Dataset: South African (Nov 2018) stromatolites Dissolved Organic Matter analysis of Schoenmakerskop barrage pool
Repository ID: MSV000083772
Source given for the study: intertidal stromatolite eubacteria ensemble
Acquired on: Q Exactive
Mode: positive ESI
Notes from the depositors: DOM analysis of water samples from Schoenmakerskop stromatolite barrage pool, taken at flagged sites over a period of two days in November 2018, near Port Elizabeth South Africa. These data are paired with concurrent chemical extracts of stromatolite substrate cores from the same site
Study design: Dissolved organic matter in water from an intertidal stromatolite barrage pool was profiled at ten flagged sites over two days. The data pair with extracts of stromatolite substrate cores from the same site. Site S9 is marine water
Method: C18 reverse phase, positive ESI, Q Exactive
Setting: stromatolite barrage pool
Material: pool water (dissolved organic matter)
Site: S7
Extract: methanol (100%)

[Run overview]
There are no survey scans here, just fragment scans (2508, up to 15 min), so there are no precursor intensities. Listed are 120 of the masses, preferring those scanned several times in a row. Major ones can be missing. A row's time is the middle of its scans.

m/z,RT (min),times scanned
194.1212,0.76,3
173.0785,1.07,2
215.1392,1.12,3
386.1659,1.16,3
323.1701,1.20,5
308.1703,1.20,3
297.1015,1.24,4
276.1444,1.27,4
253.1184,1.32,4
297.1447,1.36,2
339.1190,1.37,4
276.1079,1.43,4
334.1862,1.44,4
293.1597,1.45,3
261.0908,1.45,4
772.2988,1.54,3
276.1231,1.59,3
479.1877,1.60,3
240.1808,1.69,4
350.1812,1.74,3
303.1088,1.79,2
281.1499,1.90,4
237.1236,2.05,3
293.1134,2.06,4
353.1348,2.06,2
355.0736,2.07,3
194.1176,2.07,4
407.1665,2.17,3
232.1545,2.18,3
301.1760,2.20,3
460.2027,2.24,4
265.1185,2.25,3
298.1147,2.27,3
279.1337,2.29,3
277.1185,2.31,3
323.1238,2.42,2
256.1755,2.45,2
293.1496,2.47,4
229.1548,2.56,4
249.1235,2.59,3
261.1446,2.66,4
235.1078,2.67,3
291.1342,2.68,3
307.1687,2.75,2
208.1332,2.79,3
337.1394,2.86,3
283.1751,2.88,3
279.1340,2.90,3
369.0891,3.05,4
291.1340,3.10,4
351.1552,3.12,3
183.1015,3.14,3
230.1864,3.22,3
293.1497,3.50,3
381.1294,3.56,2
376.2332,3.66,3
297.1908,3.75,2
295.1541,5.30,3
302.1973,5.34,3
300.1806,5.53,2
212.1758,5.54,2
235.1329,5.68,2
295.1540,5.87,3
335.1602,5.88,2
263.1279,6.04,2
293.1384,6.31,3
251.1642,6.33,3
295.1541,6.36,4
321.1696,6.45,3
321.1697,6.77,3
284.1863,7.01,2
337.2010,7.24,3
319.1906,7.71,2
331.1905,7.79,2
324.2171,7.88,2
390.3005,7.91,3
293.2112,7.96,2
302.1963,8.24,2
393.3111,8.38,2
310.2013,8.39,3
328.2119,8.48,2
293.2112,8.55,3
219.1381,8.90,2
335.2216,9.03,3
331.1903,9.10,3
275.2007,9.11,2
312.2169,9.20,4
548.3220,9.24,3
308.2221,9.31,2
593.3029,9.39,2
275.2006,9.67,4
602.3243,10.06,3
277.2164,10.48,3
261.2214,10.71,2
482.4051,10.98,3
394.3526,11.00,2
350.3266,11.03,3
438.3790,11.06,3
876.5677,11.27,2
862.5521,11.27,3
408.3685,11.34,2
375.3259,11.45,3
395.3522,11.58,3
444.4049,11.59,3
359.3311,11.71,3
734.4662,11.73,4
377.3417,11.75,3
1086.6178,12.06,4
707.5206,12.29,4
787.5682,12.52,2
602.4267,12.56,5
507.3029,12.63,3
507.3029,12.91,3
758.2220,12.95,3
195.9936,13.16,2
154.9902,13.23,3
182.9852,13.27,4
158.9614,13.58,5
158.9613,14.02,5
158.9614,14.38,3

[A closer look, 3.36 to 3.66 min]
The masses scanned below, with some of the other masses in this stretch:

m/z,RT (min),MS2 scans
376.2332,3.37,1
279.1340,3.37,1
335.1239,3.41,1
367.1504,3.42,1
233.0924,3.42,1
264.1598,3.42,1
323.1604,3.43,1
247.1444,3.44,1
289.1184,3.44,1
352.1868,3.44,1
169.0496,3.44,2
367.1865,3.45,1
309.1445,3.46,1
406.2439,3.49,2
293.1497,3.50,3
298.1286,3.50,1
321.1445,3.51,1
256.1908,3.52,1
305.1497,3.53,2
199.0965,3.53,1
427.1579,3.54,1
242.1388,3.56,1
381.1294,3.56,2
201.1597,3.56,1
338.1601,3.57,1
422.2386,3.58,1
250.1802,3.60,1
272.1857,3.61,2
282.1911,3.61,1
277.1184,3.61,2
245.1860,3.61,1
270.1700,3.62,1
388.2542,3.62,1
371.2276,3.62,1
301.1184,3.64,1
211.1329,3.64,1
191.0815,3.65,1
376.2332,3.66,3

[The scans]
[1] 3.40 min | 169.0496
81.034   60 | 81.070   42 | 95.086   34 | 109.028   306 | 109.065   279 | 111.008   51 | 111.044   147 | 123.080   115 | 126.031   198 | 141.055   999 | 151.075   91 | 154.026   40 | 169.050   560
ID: Peaks explained: 141.055 C7H9O3+, 111.044 C6H7O2+, 109.028 C6H5O2+. Ion formula C8H9O4+; adduct and structure open.

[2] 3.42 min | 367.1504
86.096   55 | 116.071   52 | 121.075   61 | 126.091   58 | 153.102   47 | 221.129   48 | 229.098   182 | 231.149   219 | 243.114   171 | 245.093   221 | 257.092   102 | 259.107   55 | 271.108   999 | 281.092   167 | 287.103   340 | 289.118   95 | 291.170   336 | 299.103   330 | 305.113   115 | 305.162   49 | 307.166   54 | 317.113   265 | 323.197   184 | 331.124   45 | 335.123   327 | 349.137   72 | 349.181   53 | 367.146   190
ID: Fragments: 287.103 C15H15N2O4+, 271.108 C15H15N2O3+. Ion C17H23N2O7+, likely [M+H]+ of C17H22N2O7; structure open.

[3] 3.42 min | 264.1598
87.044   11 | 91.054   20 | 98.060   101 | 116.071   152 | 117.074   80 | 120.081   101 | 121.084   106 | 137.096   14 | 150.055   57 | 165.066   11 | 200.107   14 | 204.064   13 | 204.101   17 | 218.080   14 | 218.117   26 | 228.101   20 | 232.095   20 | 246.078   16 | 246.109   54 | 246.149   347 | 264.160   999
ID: Assigned product ions: 246.149 C15H20NO2+, 116.071 C5H10NO2+. Ion C15H22NO3+, likely [M+H]+ of C15H21NO3; structure open.
Chance of each structure for C15H21NO3 [M+H]+:
Preubetain C, CN1C(CCC(=O)O)CC(O)C1Cc1ccccc1 (0.41)
CC1CC(O)C2C(O)C(O)CN2C1c1ccccc1 (0.04)
not listed (0.55)

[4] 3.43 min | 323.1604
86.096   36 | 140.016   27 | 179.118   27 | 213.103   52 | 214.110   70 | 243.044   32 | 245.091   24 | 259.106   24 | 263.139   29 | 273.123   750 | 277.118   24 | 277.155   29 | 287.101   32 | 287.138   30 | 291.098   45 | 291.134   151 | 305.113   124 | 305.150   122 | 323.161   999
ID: Fragments: 305.150 C16H21N2O4+, 291.134 C15H19N2O4+, 273.123 C15H17N2O3+, 86.096 C5H12N+. Ion C16H23N2O5+, likely [M+H]+ of C16H22N2O5; structure open.
Chance of each structure for C16H22N2O5 [M+H]+:
Terezine C, COC1=NC(OC)(C(C)C)C(=O)NC1(O)C(O)c1ccccc1 (0.18)
not listed (0.82)

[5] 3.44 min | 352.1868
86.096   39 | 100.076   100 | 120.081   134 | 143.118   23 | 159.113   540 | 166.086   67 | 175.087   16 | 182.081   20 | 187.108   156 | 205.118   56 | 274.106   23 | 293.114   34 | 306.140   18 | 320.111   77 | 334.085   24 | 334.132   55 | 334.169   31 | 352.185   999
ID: Fragments: 187.108 C8H15N2O3+, 159.113 C7H15N2O2+, 120.081 C8H10N+. Ion C17H26N3O5+, likely [M+H]+ of C17H25N3O5; structure open.

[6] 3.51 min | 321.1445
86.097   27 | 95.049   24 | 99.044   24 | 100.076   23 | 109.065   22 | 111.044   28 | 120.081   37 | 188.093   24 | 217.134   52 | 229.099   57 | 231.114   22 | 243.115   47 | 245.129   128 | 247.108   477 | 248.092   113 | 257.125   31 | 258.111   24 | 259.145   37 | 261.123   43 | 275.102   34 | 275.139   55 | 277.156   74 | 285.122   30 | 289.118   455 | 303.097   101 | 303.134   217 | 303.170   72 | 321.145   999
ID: Assigned product ions: 303.134 C16H19N2O4+, 289.118 C15H17N2O4+, 275.139 C15H19N2O3+, 248.092 C13H14NO4+, 247.108 C13H15N2O3+, 245.129 C14H17N2O2+. Ion formula C16H21N2O5+; adduct and structure open.

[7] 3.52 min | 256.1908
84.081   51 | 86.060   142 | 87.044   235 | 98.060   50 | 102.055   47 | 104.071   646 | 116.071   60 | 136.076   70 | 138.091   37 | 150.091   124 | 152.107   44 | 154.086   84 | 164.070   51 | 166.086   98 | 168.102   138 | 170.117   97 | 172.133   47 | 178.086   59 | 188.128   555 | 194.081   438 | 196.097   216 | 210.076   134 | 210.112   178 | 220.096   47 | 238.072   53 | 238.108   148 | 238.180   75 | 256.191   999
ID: Precursor loses H2O to 238.180, C5H8 to 188.128. Peaks explained: 188.128 C9H18NO3+, 104.071 C4H10NO2+, 87.044 C4H7O2+. Best ion formula, uncertain: C14H26NO3+.

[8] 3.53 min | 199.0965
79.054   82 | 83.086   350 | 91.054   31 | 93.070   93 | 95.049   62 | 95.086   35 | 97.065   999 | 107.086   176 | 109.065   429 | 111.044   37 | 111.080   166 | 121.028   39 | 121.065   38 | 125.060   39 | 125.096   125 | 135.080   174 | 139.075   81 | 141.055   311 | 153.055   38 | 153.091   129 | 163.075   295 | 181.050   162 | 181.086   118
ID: Fragment formulas: 141.055 C7H9O3+, 109.065 C7H9O+, 97.065 C6H9O+, 83.086 C6H11+. Ion C10H15O4+, likely [M+H]+ of C10H14O4; structure open.

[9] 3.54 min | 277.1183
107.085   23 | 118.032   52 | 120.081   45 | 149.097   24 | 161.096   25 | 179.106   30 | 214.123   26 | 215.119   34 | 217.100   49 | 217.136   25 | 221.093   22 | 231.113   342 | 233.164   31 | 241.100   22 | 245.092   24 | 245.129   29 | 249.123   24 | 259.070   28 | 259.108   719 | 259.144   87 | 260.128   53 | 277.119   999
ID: Assigned product ions: 259.108 C14H15N2O3+, 231.113 C13H15N2O2+, 179.106 C11H15O2+, 120.081 C8H10N+. Ion formula C14H17N2O4+; adduct and structure open.

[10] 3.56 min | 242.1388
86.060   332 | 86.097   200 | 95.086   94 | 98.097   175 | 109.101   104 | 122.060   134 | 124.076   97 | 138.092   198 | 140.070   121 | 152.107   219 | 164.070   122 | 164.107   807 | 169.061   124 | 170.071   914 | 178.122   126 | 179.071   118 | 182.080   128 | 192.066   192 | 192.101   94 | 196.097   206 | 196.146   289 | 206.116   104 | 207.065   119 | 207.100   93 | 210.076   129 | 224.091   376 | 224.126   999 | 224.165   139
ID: Precursor loses C2H6O to 196.097, CH2O2 + H2O to 178.122. Peaks explained: 164.107 C10H14NO+, 86.060 C4H8NO+. Ion C12H20NO4+, likely [M+H]+ of C12H19NO4; structure open.

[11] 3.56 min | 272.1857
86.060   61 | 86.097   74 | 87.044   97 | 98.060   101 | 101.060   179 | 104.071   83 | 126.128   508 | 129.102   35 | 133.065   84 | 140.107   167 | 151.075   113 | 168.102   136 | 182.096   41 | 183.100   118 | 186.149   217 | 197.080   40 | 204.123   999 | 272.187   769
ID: Peaks explained: 204.123 C9H18NO4+, 186.149 C10H20NO2+, 168.102 C9H14NO2+, 140.107 C8H14NO+, 126.128 C8H16N+, 101.060 C5H9O2+. Best ion formula, uncertain: C14H26NO4+.

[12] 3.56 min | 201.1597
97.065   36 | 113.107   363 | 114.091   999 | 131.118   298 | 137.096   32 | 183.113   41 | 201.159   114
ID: Peaks explained: 131.118 C6H15N2O+, 114.091 C6H12NO+, 113.107 C6H13N2+. Ion C10H21N2O2+, likely [M+H]+ of C10H20N2O2; structure open.

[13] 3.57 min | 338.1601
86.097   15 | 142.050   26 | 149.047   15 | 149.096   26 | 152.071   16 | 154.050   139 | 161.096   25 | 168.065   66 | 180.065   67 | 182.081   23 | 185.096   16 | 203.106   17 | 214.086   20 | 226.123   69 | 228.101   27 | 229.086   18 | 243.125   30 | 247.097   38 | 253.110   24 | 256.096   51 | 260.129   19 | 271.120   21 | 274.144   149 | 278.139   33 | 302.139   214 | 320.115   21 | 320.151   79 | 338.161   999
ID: Assigned ions: 302.139 C17H20NO4+, 274.144 C16H20NO3+, 154.050 C7H8NO3+. Ion C17H24NO6+, likely [M+H]+ of C17H23NO6; structure open.

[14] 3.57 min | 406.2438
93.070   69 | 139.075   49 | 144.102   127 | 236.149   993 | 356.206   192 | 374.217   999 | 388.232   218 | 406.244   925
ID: Fragment formulas: 388.232 C19H34NO7+, 374.217 C18H32NO7+, 356.206 C18H30NO6+, 236.149 C10H22NO5+, 144.102 C7H14NO2+, 93.070 C7H9+. Best ion formula, uncertain: C19H36NO8+. Class: Fatty Acyls.

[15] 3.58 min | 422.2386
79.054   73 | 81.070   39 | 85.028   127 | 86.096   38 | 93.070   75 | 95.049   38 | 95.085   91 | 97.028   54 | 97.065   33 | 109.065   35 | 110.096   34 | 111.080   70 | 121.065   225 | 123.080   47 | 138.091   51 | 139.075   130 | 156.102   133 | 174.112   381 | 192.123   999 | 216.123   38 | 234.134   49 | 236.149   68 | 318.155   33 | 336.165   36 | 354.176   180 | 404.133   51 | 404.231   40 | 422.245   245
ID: Assigned product ions: 192.123 C8H18NO4+, 174.112 C8H16NO3+. Best ion formula, uncertain: C19H36NO9+.

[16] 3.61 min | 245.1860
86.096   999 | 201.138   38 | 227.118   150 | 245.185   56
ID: Tentatively Leucylleucine, CC(C)CC(N)C(=O)NC(CC(C)C)C(=O)O or a related isomer (C12H24N2O3, [M+H]+). Class: Carboxylic acids and derivatives.

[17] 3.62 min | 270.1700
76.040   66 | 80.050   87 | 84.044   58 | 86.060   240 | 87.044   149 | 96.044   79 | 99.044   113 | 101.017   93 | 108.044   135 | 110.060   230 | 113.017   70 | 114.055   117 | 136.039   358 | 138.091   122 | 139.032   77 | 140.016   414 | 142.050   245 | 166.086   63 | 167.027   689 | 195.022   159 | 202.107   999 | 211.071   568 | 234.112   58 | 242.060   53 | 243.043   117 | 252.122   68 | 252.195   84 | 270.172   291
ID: Precursor loses C5H8 to 202.107. Assigned ions: 202.107 C9H16NO4+, 136.039 C7H6NO2+. Ion C14H24NO4+, likely [M+H]+ of C14H23NO4; structure open.

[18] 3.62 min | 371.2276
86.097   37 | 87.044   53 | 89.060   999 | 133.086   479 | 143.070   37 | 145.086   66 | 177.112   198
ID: Likely Octaethylene glycol, OCCOCCOCCOCCOCCOCCOCCOCCO (C16H34O9, [M+H]+). Class: Organooxygen compounds.
Chance of each structure for C16H34O9 [M+H]+:
Octaethylene glycol, OCCOCCOCCOCCOCCOCCOCCOCCO (0.89)
not listed (0.11)

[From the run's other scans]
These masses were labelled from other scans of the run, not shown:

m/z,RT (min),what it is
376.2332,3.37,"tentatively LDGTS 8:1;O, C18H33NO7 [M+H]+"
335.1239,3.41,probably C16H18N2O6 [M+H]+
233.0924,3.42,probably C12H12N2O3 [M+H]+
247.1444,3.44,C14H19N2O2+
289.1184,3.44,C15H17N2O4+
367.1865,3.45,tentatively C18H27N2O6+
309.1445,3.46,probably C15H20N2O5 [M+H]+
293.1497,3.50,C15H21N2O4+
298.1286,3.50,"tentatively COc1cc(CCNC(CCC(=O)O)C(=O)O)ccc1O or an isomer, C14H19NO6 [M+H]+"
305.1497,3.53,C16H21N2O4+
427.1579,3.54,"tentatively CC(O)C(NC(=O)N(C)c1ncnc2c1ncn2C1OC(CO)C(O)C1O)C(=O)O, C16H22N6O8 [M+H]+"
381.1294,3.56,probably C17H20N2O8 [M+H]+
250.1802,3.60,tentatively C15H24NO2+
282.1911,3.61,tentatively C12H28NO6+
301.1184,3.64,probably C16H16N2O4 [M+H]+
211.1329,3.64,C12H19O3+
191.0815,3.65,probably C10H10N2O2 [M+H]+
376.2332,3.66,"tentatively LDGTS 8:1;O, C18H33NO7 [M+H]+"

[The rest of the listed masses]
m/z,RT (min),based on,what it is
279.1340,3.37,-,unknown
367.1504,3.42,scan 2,probably C17H22N2O7 [M+H]+
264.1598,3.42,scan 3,probably C15H21NO3 [M+H]+
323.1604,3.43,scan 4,probably C16H22N2O5 [M+H]+
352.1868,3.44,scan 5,probably C17H25N3O5 [M+H]+
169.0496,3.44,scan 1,C8H9O4+
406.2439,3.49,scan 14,tentatively C19H36NO8+
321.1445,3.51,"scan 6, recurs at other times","C16H21N2O5+ (perhaps background, or a peak's tail)"
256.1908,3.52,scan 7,tentatively C14H26NO3+
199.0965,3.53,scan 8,probably C10H14O4 [M+H]+
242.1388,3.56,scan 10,probably C12H19NO4 [M+H]+
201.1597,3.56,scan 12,probably C10H20N2O2 [M+H]+
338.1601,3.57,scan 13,probably C17H23NO6 [M+H]+
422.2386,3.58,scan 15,tentatively C19H36NO9+
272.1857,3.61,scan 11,tentatively C14H26NO4+
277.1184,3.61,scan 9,C14H17N2O4+
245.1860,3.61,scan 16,"tentatively Leucylleucine or an isomer, C12H24N2O3 [M+H]+"
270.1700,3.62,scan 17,probably C14H23NO4 [M+H]+
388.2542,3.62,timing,"probably [M+NH4]+ of the molecule that gives 371.2276 (likely Octaethylene glycol), usually a lab contaminant"
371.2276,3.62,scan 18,"likely Octaethylene glycol, C16H34O9 [M+H]+, usually a lab contaminant"

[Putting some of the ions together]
- At 3.62 min, 2 masses probably come from one molecule, likely Octaethylene glycol (C16H34O9), usually a lab contaminant: 371.2276 [M+H]+ and 388.2542 [M+NH4]+.